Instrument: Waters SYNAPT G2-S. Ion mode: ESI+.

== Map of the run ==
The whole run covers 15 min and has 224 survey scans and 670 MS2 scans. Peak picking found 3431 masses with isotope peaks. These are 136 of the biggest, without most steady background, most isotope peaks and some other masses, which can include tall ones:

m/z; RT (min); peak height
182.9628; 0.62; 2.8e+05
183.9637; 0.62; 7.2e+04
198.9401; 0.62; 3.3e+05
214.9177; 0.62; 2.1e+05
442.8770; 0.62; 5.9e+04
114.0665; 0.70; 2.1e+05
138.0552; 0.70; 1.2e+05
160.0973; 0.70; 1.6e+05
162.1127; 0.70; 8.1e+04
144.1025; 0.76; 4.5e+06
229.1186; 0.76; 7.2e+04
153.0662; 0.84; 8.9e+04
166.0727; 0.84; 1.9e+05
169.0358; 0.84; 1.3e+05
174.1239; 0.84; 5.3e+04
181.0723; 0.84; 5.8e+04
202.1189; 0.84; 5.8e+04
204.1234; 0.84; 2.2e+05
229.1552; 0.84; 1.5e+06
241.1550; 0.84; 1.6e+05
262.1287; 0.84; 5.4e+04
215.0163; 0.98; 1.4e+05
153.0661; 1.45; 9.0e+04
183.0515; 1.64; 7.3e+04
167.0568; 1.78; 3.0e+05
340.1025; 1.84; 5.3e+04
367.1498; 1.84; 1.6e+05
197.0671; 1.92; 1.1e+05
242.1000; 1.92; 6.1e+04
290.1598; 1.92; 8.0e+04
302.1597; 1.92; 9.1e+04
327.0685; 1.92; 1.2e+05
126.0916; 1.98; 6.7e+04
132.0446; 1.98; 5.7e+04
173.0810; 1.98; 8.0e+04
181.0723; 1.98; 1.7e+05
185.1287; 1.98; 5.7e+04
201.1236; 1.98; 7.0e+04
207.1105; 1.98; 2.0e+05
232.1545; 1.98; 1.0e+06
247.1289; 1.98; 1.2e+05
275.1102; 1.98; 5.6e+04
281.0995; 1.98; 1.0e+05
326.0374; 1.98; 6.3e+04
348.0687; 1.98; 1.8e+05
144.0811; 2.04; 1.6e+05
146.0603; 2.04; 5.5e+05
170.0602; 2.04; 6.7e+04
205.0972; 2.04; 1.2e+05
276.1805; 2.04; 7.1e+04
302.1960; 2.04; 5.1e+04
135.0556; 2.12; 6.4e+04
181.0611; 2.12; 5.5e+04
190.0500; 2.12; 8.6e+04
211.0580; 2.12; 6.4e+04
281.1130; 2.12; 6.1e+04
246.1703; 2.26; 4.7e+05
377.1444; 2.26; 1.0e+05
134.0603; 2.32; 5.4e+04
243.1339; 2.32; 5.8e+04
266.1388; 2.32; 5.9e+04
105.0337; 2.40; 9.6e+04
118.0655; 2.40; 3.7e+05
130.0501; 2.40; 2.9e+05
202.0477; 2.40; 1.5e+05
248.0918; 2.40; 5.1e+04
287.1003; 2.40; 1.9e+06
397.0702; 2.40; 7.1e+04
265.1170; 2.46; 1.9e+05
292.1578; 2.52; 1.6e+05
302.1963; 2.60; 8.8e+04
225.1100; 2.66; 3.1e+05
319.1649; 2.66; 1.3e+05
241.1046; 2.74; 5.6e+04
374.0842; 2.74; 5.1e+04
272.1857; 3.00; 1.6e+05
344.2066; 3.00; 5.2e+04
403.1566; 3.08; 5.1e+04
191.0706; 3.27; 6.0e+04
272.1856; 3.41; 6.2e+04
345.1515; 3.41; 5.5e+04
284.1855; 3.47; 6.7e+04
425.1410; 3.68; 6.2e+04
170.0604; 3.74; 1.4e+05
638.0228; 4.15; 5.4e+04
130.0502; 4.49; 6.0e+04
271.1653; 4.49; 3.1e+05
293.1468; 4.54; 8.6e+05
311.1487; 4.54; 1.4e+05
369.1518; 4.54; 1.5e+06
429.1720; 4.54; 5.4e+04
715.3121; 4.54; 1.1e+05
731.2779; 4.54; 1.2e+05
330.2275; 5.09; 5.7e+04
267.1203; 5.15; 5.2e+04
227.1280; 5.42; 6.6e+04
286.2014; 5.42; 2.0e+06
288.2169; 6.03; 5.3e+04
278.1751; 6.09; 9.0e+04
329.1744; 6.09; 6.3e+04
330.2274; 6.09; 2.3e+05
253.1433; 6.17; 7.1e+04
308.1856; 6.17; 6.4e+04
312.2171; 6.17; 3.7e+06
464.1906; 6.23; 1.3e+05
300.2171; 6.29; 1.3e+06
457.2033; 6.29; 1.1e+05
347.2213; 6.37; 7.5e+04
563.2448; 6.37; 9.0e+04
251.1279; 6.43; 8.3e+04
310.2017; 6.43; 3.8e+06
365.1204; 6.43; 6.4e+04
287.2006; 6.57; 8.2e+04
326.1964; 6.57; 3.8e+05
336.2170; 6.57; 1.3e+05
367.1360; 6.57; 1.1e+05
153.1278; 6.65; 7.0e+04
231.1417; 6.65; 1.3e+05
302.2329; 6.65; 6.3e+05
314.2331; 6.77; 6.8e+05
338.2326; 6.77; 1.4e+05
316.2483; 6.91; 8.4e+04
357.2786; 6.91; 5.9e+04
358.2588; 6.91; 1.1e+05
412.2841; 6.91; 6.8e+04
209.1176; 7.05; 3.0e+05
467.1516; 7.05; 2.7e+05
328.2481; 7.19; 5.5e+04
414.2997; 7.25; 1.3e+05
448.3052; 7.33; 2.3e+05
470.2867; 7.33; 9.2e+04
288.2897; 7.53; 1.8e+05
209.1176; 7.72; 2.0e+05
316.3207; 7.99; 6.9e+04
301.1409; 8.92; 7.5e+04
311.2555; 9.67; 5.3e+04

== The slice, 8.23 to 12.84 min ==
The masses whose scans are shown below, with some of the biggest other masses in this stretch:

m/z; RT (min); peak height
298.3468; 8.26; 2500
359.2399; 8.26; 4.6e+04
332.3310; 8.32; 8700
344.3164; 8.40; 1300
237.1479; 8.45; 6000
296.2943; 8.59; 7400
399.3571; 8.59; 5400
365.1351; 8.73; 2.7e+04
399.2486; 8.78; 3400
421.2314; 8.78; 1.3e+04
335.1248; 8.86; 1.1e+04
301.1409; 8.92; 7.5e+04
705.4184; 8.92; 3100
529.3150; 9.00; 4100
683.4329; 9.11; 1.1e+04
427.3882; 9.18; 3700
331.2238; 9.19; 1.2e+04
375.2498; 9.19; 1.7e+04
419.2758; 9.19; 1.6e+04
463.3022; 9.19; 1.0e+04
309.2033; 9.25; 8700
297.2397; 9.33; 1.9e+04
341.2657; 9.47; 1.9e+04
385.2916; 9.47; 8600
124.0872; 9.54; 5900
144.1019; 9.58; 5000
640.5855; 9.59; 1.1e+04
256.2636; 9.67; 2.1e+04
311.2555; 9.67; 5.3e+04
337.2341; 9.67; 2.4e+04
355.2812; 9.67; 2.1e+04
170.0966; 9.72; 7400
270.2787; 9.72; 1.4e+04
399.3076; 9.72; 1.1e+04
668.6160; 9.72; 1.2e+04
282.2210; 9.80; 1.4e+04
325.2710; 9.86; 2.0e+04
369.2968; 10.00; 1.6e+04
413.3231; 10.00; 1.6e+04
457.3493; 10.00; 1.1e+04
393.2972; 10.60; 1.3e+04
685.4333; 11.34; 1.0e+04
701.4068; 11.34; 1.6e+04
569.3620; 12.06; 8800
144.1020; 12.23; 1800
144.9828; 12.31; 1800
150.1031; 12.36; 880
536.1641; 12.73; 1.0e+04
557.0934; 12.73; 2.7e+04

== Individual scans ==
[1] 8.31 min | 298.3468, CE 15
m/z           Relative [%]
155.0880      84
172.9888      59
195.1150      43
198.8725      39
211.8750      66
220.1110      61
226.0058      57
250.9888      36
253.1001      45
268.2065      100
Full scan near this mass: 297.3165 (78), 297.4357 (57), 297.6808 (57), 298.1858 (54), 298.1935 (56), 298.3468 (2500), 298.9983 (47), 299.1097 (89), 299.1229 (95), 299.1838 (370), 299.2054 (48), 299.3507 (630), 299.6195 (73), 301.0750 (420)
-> Tentative composition C20H44N+. Much of the strong signal is not assigned to this ion.

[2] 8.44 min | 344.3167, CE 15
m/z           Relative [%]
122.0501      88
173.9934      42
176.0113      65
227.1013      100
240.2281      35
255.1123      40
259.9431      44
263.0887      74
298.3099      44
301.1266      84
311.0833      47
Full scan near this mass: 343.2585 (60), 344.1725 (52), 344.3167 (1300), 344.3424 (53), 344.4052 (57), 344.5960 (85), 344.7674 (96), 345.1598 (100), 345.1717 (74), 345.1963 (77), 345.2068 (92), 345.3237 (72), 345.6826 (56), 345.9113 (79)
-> Tentative composition C20H42NO3+. Much of the strong signal is not assigned to this ion.

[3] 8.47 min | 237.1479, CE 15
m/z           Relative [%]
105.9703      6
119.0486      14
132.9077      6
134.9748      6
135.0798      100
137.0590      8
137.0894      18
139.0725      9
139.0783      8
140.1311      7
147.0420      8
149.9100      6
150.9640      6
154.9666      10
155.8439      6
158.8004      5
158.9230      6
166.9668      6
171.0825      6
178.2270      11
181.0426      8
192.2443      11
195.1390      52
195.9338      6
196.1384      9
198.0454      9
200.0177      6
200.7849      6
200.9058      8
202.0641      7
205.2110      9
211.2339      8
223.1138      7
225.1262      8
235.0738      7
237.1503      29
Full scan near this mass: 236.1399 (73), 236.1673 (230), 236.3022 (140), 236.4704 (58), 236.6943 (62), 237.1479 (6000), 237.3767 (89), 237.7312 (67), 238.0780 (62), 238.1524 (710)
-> Tentative composition C14H21O3+. Confidence 0.84.
Peak assignments: m/z 119.0486 C8H7O+ | m/z 135.0798 C9H11O+ | m/z 137.0590 C8H9O2+ | m/z 195.1390 C12H19O2+ loss of C2H2O | m/z 237.1503 C14H21O3+ precursor

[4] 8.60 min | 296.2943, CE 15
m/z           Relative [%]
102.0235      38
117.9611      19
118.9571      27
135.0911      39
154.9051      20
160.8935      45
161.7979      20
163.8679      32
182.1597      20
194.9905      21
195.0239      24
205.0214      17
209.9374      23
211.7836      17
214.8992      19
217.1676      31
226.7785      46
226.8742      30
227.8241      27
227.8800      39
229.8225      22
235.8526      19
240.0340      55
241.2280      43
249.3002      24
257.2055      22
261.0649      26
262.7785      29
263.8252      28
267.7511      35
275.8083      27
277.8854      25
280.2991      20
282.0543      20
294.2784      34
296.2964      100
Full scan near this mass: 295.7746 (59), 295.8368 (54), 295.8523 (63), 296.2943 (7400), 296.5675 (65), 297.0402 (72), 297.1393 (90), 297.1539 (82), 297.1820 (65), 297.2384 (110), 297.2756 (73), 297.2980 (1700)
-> Tentative composition C19H38NO+. Possibly formed in the source. Much of the strong signal is not assigned to this ion.

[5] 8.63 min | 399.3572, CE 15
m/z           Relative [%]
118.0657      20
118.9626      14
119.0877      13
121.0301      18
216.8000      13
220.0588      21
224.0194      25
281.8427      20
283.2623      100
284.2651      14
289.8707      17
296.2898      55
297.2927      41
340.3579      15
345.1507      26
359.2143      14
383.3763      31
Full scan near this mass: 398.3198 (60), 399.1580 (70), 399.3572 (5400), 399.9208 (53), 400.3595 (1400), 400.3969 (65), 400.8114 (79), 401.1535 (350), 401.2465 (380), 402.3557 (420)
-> Tentative composition C23H47N2O3+. Much of the strong signal is not assigned to this ion.

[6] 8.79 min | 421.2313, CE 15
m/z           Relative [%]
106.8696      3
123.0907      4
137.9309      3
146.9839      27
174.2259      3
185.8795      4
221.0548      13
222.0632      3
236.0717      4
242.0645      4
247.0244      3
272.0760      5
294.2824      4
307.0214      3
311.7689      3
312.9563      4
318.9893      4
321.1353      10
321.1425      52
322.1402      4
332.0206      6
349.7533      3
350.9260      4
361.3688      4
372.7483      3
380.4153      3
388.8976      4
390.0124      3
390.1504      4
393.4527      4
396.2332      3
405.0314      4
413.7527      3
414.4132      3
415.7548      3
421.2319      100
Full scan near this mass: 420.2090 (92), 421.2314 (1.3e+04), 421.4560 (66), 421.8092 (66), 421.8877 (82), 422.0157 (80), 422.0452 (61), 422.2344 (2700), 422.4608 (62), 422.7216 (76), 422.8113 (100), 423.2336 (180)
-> Tentatively Tri(butoxyethyl)phosphate, CCCCOCCOP(=O)(OCCOCCCC)OCCOCCCC (C18H39O7P, [M+Na]+). Confidence 0.61. Likely class: Organic phosphoric acids and derivatives.
Peak assignments: m/z 146.9839 C4H4O4P+ | m/z 221.0548 C6H15NaO5P+ | m/z 321.1425 C12H27NaO6P+ | m/z 421.2319 C18H39NaO7P+ precursor
Possible structures for C18H39O7P [M+Na]+ (probability): 0.67 Tri(butoxyethyl)phosphate, CCCCOCCOP(=O)(OCCOCCCC)OCCOCCCC | 0.33 not listed

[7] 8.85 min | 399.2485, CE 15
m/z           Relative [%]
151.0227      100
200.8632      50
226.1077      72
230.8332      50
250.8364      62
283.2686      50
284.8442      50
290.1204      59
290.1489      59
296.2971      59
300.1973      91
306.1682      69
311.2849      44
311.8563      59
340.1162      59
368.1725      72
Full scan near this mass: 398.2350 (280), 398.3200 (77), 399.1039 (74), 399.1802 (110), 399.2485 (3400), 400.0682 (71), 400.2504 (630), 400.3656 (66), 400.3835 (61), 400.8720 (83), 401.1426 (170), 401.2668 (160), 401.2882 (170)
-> Elutes with scan 6, and the two masses fit one molecule, C18H39O7P, as [M+Na]+ there and [M+H]+ here. The ion is then C18H40O7P+.

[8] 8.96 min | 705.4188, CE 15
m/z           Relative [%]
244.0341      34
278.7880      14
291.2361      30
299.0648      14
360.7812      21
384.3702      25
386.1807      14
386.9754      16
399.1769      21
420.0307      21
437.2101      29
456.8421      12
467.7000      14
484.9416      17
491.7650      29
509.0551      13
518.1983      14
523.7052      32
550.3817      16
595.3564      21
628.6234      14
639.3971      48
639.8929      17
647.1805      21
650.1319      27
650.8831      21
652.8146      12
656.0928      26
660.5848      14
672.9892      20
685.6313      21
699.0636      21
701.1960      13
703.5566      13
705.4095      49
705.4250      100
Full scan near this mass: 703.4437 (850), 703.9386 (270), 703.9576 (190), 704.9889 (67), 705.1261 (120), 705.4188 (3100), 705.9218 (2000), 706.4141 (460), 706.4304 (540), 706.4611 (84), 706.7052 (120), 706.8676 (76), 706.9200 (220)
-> Tentative composition C37H62NaO11+. Another ion of the same compound would help confirm this.

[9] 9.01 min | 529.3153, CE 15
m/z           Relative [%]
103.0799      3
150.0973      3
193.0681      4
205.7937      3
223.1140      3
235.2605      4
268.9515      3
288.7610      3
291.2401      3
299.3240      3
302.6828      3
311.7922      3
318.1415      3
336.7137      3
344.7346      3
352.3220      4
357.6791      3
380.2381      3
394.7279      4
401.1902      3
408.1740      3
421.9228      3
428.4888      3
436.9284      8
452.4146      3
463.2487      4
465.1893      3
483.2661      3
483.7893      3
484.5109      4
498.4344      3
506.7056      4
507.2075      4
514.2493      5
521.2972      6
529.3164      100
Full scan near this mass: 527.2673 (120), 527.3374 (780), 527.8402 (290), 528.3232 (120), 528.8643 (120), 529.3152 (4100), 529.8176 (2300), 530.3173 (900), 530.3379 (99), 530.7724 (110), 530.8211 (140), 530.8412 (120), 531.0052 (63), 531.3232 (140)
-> Tentative composition C29H46NaO7+. Another ion of the same compound would help confirm this.

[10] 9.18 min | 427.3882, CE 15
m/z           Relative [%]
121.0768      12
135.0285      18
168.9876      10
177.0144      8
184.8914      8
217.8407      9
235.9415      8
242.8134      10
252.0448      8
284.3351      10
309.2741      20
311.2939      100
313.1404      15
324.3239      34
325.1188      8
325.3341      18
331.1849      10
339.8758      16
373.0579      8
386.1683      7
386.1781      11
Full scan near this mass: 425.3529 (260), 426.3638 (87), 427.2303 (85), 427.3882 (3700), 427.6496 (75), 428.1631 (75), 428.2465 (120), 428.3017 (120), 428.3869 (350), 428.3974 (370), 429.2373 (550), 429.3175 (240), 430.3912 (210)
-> Tentative composition C25H51N2O3+. This spectrum alone may not be enough to confirm it. Confidence 0.72.
Peak assignments: m/z 121.0768 C7H9N2+ | m/z 311.2939 C20H39O2+ | m/z 324.3239 C21H42NO+
Possible structures for C25H50N2O3 [M+H]+ (probability): 0.37 carboxymethyl-dimethyl-[3-(octadecanoylamino)propyl]azanium, CCCCCCCCCCCCCCCCCC(=O)NCCC[N+](C)(C)CC(=O)[O-] | 0.03 CC(C)CCCCCCCCCCCCCCC(=O)NCCC[N+](C)(C)CC(=O)[O-] | 0.60 not listed

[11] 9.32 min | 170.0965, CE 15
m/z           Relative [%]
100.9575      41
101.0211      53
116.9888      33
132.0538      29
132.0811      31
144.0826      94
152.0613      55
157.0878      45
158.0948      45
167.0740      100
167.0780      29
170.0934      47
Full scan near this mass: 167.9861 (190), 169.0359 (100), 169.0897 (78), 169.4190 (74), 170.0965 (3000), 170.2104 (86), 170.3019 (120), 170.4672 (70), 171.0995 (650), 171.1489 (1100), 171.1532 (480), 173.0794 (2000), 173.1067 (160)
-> Tentative composition C12H12N+. Much of the strong signal is not assigned to this ion.

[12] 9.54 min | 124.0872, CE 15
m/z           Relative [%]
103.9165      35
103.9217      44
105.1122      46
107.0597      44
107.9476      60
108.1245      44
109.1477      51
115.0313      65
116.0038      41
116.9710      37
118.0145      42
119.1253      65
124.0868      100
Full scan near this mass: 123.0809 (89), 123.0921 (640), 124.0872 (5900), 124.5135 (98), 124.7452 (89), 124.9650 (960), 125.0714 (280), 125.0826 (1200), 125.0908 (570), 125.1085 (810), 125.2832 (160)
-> The ion is C6H10N3+. This scan alone may not settle the call. Much of the strong signal is not assigned to this ion.

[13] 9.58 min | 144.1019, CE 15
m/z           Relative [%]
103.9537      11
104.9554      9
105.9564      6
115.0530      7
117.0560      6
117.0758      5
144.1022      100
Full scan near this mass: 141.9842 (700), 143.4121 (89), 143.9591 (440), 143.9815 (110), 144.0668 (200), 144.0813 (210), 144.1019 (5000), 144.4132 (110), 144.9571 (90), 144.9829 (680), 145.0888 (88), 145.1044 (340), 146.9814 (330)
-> Tentative composition C7H14NO2+.

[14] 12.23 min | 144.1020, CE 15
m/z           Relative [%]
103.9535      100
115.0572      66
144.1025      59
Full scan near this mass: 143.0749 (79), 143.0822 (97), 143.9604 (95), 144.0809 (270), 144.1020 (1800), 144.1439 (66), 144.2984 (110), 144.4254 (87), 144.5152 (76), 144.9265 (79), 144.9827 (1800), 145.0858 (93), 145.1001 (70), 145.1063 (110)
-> Tentative composition C7H14NO2+. This scan alone may not settle the call. Much of the strong signal is not assigned to this ion. The spectrum may be mixed.

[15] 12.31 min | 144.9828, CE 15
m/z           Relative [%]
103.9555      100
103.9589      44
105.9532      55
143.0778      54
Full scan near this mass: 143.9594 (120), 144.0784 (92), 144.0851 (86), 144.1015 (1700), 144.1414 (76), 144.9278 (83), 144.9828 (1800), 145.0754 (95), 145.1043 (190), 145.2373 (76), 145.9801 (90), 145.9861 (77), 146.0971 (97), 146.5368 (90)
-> Tentative composition C5H2N2NaS+. This scan alone may not settle the call. Much of the strong signal is not assigned to this ion.

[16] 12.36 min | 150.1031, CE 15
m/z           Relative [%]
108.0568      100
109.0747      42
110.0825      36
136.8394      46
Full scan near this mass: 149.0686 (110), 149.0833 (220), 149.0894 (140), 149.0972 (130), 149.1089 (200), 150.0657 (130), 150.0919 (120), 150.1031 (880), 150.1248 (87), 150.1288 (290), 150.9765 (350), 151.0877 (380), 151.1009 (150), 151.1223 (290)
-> The ion is C8H12N3+. This scan alone may not settle the call. Confidence 0.91. The spectrum may be mixed.
Peak assignments: m/z 108.0568 C5H6N3+ loss of C3H6 | m/z 109.0747 C6H9N2+ loss of C2H3N

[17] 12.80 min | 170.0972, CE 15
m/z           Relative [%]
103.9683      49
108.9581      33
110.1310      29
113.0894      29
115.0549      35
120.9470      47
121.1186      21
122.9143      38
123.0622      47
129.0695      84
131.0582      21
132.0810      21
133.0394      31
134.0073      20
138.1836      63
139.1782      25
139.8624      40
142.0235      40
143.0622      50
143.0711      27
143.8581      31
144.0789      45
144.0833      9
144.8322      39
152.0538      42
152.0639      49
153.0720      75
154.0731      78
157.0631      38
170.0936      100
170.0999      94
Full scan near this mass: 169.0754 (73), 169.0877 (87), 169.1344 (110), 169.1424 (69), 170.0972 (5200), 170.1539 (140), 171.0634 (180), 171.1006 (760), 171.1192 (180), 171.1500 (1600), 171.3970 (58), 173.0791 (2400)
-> The ion is C12H12N+. This scan alone may not settle the call. Much of the strong signal is not assigned to this ion.

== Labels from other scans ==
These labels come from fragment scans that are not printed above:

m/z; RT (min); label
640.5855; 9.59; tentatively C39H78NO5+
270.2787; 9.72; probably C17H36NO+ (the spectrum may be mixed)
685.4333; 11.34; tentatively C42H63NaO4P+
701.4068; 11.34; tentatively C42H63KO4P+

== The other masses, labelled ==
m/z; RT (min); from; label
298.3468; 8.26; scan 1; tentatively C20H44N+ (the spectrum may be mixed)
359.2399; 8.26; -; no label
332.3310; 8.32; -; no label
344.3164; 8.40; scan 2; tentatively C20H42NO3+ (the spectrum may be mixed)
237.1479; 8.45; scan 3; tentatively C14H21O3+
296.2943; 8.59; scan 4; tentatively C19H38NO+ (the spectrum may be mixed)
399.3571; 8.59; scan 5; tentatively C23H47N2O3+ (the spectrum may be mixed)
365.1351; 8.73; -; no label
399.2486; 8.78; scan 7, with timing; probably [M+H]+ of the molecule that gives 421.2314 (tentatively Tri(butoxyethyl)phosphate), usually a lab contaminant
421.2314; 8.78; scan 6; tentatively Tri(butoxyethyl)phosphate, C18H39O7P [M+Na]+, usually a lab contaminant
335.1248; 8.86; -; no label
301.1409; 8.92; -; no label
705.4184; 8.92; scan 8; tentatively C37H62NaO11+
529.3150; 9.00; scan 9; tentatively C29H46NaO7+
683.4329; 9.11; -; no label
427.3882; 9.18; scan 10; tentatively C25H51N2O3+
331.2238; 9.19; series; likely an ethoxylated polymer, in a series with steps of C2H4O
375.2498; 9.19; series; likely an ethoxylated polymer, in a series with steps of C2H4O
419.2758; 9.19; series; likely an ethoxylated polymer, in a series with steps of C2H4O
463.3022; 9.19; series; likely an ethoxylated polymer, in a series with steps of C2H4O
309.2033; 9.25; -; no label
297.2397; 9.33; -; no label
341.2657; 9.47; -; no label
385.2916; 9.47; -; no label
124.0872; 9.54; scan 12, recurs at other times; probably C6H10N3+ (the spectrum may be mixed) (perhaps background, or a peak's tail)
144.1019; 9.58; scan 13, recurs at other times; tentatively C7H14NO2+ (perhaps background, or a peak's tail)
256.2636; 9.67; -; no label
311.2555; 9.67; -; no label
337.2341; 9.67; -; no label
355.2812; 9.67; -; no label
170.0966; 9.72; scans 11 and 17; tentatively C12H12N+ (the spectrum may be mixed)
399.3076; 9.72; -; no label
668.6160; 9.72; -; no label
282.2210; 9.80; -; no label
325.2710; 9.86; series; likely an ethoxylated polymer, in a series with steps of C2H4O
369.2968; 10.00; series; likely an ethoxylated polymer, in a series with steps of C2H4O
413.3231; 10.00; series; likely an ethoxylated polymer, in a series with steps of C2H4O
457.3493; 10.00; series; likely an ethoxylated polymer, in a series with steps of C2H4O
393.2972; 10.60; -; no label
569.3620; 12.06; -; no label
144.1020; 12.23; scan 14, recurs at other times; tentatively C7H14NO2+ (the spectrum may be mixed) (perhaps background, or a peak's tail)
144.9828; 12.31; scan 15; tentatively C5H2N2NaS+ (the spectrum may be mixed)
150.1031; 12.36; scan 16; probably C8H12N3+ (the spectrum may be mixed)
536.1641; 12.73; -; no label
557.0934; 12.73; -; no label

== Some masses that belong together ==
- At 8.78 min, 2 masses probably come from one molecule, tentatively Tri(butoxyethyl)phosphate (C18H39O7P), usually a lab contaminant: 421.2314 [M+Na]+ and 399.2486 [M+H]+.